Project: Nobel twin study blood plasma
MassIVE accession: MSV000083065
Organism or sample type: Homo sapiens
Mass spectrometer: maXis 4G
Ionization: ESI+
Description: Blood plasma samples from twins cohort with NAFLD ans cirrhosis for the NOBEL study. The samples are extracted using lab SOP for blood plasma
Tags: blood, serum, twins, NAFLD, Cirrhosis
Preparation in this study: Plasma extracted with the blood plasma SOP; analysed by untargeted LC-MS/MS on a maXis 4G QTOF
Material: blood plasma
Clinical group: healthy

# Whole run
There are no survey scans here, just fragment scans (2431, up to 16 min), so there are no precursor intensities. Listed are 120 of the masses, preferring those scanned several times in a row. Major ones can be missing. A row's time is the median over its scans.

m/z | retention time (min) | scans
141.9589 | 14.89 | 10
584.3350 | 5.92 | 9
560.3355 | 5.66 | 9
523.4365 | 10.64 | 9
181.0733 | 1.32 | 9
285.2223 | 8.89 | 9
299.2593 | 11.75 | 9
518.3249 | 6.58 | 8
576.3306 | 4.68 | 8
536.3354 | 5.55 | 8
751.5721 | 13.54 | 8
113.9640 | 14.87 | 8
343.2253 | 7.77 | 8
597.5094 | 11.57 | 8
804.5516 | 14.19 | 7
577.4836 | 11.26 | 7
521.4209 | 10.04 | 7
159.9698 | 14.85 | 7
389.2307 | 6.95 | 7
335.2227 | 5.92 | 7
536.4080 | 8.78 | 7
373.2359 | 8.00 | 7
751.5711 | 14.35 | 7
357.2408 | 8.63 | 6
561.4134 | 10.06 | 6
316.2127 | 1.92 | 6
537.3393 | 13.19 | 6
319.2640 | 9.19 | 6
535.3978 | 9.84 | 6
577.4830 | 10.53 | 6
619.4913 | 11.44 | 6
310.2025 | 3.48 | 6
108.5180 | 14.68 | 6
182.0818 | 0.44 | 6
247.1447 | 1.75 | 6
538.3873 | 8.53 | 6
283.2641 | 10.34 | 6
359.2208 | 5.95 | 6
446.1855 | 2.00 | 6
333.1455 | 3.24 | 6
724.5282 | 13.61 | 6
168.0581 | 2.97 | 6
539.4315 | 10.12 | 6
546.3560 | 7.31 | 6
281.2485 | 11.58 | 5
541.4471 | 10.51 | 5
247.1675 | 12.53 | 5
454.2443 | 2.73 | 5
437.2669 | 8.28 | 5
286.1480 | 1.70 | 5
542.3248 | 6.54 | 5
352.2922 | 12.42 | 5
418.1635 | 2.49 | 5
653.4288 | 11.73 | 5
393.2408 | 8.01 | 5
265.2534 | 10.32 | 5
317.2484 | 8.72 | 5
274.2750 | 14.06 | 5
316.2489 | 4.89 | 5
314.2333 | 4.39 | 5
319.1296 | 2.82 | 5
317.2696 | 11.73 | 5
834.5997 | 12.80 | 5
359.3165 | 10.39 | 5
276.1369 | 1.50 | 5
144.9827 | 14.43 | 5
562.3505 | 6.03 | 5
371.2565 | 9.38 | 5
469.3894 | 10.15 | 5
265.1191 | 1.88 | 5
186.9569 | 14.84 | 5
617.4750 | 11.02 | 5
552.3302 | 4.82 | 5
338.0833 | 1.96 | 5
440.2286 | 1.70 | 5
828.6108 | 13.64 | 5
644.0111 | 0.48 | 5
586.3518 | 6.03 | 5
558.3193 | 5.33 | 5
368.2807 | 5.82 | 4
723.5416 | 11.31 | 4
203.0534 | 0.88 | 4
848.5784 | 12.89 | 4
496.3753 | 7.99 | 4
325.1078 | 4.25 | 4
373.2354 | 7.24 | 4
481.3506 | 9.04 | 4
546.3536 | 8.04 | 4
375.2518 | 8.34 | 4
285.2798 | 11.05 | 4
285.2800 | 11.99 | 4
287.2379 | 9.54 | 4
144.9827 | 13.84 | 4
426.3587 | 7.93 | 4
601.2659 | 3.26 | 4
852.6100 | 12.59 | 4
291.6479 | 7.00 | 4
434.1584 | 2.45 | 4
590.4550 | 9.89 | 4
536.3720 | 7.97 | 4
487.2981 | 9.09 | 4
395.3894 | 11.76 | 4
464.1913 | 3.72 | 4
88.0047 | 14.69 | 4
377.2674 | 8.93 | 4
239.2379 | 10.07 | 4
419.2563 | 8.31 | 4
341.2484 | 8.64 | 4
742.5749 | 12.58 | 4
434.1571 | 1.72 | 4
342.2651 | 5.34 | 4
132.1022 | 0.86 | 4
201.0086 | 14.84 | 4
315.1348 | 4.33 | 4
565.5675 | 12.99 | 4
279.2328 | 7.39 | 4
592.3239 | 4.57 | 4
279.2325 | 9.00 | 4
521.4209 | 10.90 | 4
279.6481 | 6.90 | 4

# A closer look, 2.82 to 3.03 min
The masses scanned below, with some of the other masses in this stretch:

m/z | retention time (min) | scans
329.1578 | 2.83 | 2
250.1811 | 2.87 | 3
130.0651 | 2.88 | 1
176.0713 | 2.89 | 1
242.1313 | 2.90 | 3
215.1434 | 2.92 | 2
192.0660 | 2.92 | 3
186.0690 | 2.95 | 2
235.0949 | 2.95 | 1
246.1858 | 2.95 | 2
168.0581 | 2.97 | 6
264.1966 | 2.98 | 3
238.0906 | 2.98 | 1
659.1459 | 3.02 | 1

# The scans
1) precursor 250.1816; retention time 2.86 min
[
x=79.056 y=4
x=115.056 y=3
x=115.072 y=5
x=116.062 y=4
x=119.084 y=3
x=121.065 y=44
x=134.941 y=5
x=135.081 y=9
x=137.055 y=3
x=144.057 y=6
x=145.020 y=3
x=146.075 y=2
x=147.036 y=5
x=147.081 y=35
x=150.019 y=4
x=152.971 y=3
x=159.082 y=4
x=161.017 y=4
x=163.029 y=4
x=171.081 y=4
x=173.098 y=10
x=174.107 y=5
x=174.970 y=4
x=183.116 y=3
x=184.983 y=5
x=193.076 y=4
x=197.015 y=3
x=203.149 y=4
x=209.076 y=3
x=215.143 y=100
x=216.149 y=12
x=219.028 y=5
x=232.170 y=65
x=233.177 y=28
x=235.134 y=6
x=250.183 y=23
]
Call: [M+H]+ of C15H23NO2, probably N,N-Didesmethylvenlafaxine, COc1ccc(C(CN)C2(O)CCCCC2)cc1. Confidence 0.83. Class: Phenol ethers.
Assigned peaks: 121.065 C8H9O+ (loss of C7H15NO); 135.081 C9H11O+ (loss of C6H13NO); 147.081 C10H11O+ (loss of C5H13NO); 215.143 C15H19O+ (loss of H2O + NH3); 232.170 C15H22NO+ (loss of H2O); 233.177 C15H23NO+•; 250.183 C15H24NO2+ precursor
Chance of each structure for C15H23NO2 [M+H]+: N,N-Didesmethylvenlafaxine, COc1ccc(C(CN)C2(O)CCCCC2)cc1 (0.83); none of these (0.17)

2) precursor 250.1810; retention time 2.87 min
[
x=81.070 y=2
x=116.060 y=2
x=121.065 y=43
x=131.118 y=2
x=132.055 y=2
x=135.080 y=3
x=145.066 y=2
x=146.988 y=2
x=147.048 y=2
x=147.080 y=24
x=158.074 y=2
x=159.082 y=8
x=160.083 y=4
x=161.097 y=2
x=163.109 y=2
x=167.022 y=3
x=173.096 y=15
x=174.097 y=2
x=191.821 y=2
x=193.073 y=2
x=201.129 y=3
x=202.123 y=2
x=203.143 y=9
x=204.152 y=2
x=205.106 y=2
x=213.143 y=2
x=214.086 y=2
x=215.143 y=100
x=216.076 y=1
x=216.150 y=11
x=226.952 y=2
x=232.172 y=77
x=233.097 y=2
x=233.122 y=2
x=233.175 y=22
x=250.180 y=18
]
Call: Ion formula C15H24NO2+; adduct and structure open. Confidence 1.00. Class: Phenol ethers.
Assigned peaks: 121.065 C8H9O+ (loss of C7H15NO); 147.080 C10H11O+ (loss of C5H13NO); 173.096 C12H13O+; 203.143 C14H19O+ (loss of CH5NO); 215.143 C15H19O+ (loss of H2O + NH3); 216.150 C15H20O+•; 250.180 C15H24NO2+ precursor

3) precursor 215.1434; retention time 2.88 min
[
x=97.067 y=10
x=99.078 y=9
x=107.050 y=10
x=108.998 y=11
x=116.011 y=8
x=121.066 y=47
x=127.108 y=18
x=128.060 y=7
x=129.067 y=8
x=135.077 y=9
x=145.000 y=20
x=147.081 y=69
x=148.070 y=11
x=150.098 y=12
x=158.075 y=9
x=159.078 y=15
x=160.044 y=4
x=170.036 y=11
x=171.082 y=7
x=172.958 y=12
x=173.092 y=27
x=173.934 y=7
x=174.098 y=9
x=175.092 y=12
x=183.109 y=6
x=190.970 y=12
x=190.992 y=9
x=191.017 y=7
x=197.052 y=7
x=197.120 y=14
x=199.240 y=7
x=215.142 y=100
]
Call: Mass differences fit C5H8 to 147.081. By mass alone: 121.066 C8H9O+, 107.050 C7H7O+.

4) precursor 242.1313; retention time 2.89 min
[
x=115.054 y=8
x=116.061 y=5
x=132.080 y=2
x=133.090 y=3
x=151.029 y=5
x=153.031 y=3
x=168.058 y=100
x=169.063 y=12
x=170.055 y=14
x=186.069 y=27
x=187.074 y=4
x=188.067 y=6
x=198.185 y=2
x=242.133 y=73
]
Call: threo-Dihydrobupropion, CC(NC(C)(C)C)C(O)c1cccc(Cl)c1; C13H20ClNO, [M+H]+. No standard was run. Confidence 0.96. Class: Benzene and substituted derivatives.
Assigned peaks: 115.054 C9H7+; 168.058 C9H11ClN+ (loss of C4H10O); 186.069 C9H13ClNO+ (*NC(C)C(O)c1cccc(Cl)c1); 242.133 C13H21ClNO+ precursor
Chance of each structure for C13H20ClNO [M+H]+: threo-Dihydrobupropion, CC(NC(C)(C)C)C(O)c1cccc(Cl)c1 (0.96); none of these (0.04)

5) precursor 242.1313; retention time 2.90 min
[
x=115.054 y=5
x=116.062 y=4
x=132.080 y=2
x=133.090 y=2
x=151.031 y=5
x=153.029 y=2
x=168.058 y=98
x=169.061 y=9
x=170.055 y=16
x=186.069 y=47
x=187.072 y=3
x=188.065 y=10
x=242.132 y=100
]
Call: threo-Dihydrobupropion, CC(NC(C)(C)C)C(O)c1cccc(Cl)c1; C13H20ClNO, [M+H]+. No standard was run. Confidence 0.96. Class: Benzene and substituted derivatives.
Assigned peaks: 115.054 C9H7+; 168.058 C9H11ClN+ (loss of C4H10O); 186.069 C9H13ClNO+ (*NC(C)C(O)c1cccc(Cl)c1); 242.132 C13H21ClNO+ precursor
Chance of each structure for C13H20ClNO [M+H]+: threo-Dihydrobupropion, CC(NC(C)(C)C)C(O)c1cccc(Cl)c1 (0.96); none of these (0.04)

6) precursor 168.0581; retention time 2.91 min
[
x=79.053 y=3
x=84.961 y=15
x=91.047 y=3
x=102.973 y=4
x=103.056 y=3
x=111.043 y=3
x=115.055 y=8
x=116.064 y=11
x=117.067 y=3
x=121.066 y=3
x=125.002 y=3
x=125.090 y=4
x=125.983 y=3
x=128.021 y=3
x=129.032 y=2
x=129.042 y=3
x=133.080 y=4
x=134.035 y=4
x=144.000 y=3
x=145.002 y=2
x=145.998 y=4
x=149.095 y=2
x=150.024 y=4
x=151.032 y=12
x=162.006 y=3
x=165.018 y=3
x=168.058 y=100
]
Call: Mass differences fit NH3 to 151.032. By mass alone: 115.055 C9H7+.

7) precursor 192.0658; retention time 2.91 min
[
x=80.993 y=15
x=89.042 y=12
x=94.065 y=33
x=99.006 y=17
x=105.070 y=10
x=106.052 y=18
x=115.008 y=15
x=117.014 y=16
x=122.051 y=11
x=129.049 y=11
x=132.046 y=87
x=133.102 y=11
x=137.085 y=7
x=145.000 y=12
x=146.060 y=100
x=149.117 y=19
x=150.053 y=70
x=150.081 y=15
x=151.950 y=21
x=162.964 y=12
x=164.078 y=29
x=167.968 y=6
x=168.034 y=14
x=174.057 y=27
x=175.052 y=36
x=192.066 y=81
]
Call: Ion C10H10NO3+, likely [M+H]+ of C10H9NO3; structure open.

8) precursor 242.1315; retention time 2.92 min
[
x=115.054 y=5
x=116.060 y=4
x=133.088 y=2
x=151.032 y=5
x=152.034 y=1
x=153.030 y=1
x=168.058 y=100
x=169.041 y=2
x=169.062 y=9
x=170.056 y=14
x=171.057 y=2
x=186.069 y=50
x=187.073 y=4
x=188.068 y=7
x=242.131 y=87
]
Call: threo-Dihydrobupropion, CC(NC(C)(C)C)C(O)c1cccc(Cl)c1; C13H20ClNO, [M+H]+. No standard was run. Confidence 0.96. Class: Benzene and substituted derivatives.
Assigned peaks: 115.054 C9H7+; 168.058 C9H11ClN+ (loss of C4H10O); 186.069 C9H13ClNO+ (*NC(C)C(O)c1cccc(Cl)c1); 242.131 C13H21ClNO+ precursor
Chance of each structure for C13H20ClNO [M+H]+: threo-Dihydrobupropion, CC(NC(C)(C)C)C(O)c1cccc(Cl)c1 (0.96); none of these (0.04)

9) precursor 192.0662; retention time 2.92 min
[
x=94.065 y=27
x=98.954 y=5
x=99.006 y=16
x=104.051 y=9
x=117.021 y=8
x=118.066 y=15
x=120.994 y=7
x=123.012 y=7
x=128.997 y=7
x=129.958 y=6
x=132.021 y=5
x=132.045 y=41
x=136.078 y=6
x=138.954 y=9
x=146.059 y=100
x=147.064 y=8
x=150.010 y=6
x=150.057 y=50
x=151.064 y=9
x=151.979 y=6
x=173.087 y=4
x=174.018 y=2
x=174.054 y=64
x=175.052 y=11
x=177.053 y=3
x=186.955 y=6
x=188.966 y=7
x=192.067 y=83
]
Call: Ion formula C10H10NO3+; adduct and structure open. This scan alone may not settle the call.

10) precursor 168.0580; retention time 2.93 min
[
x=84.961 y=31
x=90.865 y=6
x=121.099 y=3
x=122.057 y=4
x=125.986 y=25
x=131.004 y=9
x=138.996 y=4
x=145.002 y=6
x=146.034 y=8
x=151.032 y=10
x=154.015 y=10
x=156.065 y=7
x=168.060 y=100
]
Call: Mass differences fit NH3 to 151.032.

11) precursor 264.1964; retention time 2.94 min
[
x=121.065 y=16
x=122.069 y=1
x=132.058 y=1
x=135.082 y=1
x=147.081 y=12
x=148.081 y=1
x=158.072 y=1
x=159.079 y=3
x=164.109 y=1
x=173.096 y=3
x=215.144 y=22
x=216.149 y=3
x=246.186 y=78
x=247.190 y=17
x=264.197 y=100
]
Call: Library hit: N-Desmethylvenlafaxine; C16H25NO2; [M+H]+; CNCC(c1ccc(OC)cc1)C1(O)CCCCC1. Compound class: Phenol ethers.
Assigned peaks: 121.065 C8H9O+ (loss of C8H17NO); 147.081 C10H11O+ (loss of C6H15NO); 215.144 C15H19O+; 246.186 C16H24NO+ (loss of H2O); 264.197 C16H26NO2+ precursor

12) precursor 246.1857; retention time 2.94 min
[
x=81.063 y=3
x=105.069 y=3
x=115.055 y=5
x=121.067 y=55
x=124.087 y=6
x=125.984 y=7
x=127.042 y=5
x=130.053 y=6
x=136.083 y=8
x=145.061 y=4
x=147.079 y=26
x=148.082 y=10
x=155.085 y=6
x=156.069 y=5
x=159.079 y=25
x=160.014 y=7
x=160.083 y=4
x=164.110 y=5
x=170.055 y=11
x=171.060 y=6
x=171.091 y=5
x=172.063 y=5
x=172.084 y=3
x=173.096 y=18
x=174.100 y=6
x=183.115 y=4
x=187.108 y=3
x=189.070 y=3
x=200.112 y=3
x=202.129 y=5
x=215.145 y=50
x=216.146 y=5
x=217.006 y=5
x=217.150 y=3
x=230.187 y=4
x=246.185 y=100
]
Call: Appears at about the same time as scan 11, and the two masses fit one molecule, C16H25NO2, as [M+H]+ there and [M+H-H2O]+ here. So this ion is probably C16H24NO+.

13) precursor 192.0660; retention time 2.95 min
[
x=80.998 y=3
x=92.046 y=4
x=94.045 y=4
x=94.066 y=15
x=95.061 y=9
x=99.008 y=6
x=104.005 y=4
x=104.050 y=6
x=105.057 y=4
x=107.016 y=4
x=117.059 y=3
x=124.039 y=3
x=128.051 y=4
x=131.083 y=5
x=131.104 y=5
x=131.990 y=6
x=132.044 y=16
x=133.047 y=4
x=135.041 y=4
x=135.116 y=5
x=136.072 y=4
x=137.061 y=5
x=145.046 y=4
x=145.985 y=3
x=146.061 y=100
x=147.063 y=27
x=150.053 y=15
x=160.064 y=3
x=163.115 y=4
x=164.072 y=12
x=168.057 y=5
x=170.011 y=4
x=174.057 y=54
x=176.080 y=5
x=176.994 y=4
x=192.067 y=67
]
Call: Ion C10H10NO3+, likely [M+H]+ of C10H9NO3; structure open. Confidence 0.94.
Assigned peaks: 94.066 C6H8N+ (loss of C4H2O3); 99.008 C4H3O3+ (loss of C6H7N); 104.050 C7H6N+ (loss of C3H4O3); 128.051 C9H6N+ (loss of CH2O2 + H2O); 132.044 C8H6NO+ (loss of C2H4O2); 146.061 C9H8NO+ (loss of CH2O2); 164.072 C9H10NO2+ (loss of CO); 192.067 C10H10NO3+ precursor
Chance of each structure for C10H9NO3 [M+H]+: (2-oxo-2,3-dihydro-1H-indol-3-yl)acetic acid, O=C(O)CC1C(O)=Nc2ccccc21 (0.26); 2-oxo-1,2,3,4-tetrahydroquinoline-4-carboxylic acid, O=C(O)C1CC(O)=Nc2ccccc21 (0.03); none of these (0.71)

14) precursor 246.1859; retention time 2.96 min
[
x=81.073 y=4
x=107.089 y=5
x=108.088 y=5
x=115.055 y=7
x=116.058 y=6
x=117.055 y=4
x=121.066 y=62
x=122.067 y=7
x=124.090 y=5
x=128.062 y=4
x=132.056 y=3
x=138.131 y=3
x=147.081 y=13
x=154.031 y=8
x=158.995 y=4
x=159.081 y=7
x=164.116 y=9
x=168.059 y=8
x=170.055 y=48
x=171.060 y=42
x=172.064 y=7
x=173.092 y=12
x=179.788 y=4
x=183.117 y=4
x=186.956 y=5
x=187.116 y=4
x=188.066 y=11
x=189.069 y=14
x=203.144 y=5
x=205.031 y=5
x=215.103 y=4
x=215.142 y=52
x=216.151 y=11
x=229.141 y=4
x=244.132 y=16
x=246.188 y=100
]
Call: Comes out with scan 11, and together they fit one molecule, C16H25NO2, as [M+H]+ there and [M+H-H2O]+ here. From this scan alone: By mass alone: 121.066 C8H9O+, 115.055 C9H7+.

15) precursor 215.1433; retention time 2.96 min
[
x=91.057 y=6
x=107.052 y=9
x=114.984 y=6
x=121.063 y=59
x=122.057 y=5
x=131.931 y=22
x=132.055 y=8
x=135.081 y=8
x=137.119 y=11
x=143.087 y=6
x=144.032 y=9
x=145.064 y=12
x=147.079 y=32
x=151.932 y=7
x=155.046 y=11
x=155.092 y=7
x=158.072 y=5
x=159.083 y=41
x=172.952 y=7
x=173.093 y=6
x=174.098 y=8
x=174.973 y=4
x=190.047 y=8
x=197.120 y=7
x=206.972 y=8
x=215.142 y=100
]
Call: Best ion formula, uncertain: C15H19O+. This scan alone may not settle the call.

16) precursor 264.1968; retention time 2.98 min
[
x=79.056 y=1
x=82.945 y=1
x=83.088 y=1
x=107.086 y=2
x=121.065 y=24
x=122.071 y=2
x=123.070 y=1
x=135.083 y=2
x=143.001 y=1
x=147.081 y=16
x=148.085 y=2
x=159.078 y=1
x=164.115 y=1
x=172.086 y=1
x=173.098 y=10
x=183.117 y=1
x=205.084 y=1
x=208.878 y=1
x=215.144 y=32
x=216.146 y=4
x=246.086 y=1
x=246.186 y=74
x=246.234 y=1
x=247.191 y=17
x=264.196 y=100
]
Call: N-Desmethylvenlafaxine, CNCC(c1ccc(OC)cc1)C1(O)CCCCC1; C16H25NO2, [M+H]+. No standard was run. Confidence 0.93. Class: Phenol ethers.
Assigned peaks: 121.065 C8H9O+ (loss of C8H17NO); 147.081 C10H11O+ (loss of C6H15NO); 215.144 C15H19O+; 246.186 C16H24NO+ (loss of H2O); 264.196 C16H26NO2+ precursor
Chance of each structure for C16H25NO2 [M+H]+: N-Desmethylvenlafaxine, CNCC(c1ccc(OC)cc1)C1(O)CCCCC1 (0.93); none of these (0.07)

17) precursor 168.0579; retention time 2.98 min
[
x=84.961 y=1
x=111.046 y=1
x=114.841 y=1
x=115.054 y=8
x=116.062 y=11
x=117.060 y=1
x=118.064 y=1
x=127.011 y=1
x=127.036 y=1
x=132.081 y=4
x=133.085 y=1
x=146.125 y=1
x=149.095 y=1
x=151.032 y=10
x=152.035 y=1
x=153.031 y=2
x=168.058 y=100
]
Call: Ion formula C9H11ClN+; adduct and structure open. May be an in-source fragment. Confidence 0.97.
Assigned peaks: 116.062 C9H8+•; 132.081 C9H10N+ (loss of HCl); 151.032 C9H8Cl+ (loss of NH3); 168.058 C9H11ClN+ precursor

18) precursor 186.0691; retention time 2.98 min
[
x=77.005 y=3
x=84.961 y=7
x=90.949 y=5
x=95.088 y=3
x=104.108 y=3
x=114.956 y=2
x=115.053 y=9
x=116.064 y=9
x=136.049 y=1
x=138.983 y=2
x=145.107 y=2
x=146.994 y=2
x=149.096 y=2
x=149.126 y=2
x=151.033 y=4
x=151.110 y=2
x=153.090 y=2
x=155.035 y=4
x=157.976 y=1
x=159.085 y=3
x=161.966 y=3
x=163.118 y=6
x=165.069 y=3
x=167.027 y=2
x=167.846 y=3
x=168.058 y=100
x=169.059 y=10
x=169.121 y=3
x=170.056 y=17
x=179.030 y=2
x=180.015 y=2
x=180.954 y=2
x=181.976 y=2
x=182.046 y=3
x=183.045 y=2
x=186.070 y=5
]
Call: Ion formula C9H13ClNO+; adduct and structure open. May be an in-source fragment. Confidence 0.95.
Assigned peaks: 168.058 C9H11ClN+ (loss of H2O); 186.070 C9H13ClNO+ precursor

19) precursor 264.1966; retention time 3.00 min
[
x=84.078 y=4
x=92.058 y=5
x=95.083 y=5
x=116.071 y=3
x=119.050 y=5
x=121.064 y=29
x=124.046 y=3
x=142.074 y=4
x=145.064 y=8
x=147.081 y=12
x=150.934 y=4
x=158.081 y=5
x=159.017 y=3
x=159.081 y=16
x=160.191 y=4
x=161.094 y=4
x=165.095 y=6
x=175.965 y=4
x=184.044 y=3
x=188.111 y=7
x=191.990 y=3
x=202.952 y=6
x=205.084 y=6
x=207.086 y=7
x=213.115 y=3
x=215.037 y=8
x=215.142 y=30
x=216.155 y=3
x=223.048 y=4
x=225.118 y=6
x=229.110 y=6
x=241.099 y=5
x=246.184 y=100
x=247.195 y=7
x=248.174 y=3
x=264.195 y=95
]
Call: Ion C16H26NO2+, likely [M+H]+ of C16H25NO2; structure open. Confidence 0.98.
Assigned peaks: 119.050 C8H7O+ (loss of C8H19NO); 147.081 C10H11O+ (loss of C6H15NO); 215.142 C15H19O+; 246.184 C16H24NO+ (loss of H2O); 264.195 C16H26NO2+ precursor
Chance of each structure for C16H25NO2 [M+H]+: Tramadol, COc1cccc(C2(O)CCCCC2CN(C)C)c1 (0.36); N-Desmethylvenlafaxine, CNCC(c1ccc(OC)cc1)C1(O)CCCCC1 (0.26); COc1cccc(C2(C(C)O)CCCCN(C)C2)c1 (in silico) (0.04); none of these (0.34)

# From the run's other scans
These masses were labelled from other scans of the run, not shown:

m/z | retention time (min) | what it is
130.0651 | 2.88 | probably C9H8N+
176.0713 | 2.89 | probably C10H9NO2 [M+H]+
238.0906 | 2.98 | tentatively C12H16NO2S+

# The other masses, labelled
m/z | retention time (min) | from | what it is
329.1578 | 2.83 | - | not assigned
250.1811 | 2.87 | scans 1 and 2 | likely N,N-Didesmethylvenlafaxine, C15H23NO2 [M+H]+
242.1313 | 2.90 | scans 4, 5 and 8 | threo-Dihydrobupropion, C13H20ClNO [M+H]+
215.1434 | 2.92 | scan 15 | tentatively C15H19O+
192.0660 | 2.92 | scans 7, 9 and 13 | probably C10H9NO3 [M+H]+
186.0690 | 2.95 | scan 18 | probably C9H13ClNO+
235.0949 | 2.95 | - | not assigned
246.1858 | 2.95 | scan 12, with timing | probably [M+H-H2O]+ of the molecule that gives 264.1966 (putatively N-Desmethylvenlafaxine)
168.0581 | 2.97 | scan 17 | probably C9H11ClN+
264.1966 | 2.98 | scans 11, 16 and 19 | putatively N-Desmethylvenlafaxine, C16H25NO2 [M+H]+
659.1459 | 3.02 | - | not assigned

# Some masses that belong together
- At 2.98 min, 2 masses probably come from one molecule, putatively N-Desmethylvenlafaxine (C16H25NO2): 264.1966 [M+H]+ and 246.1858 [M+H-H2O]+.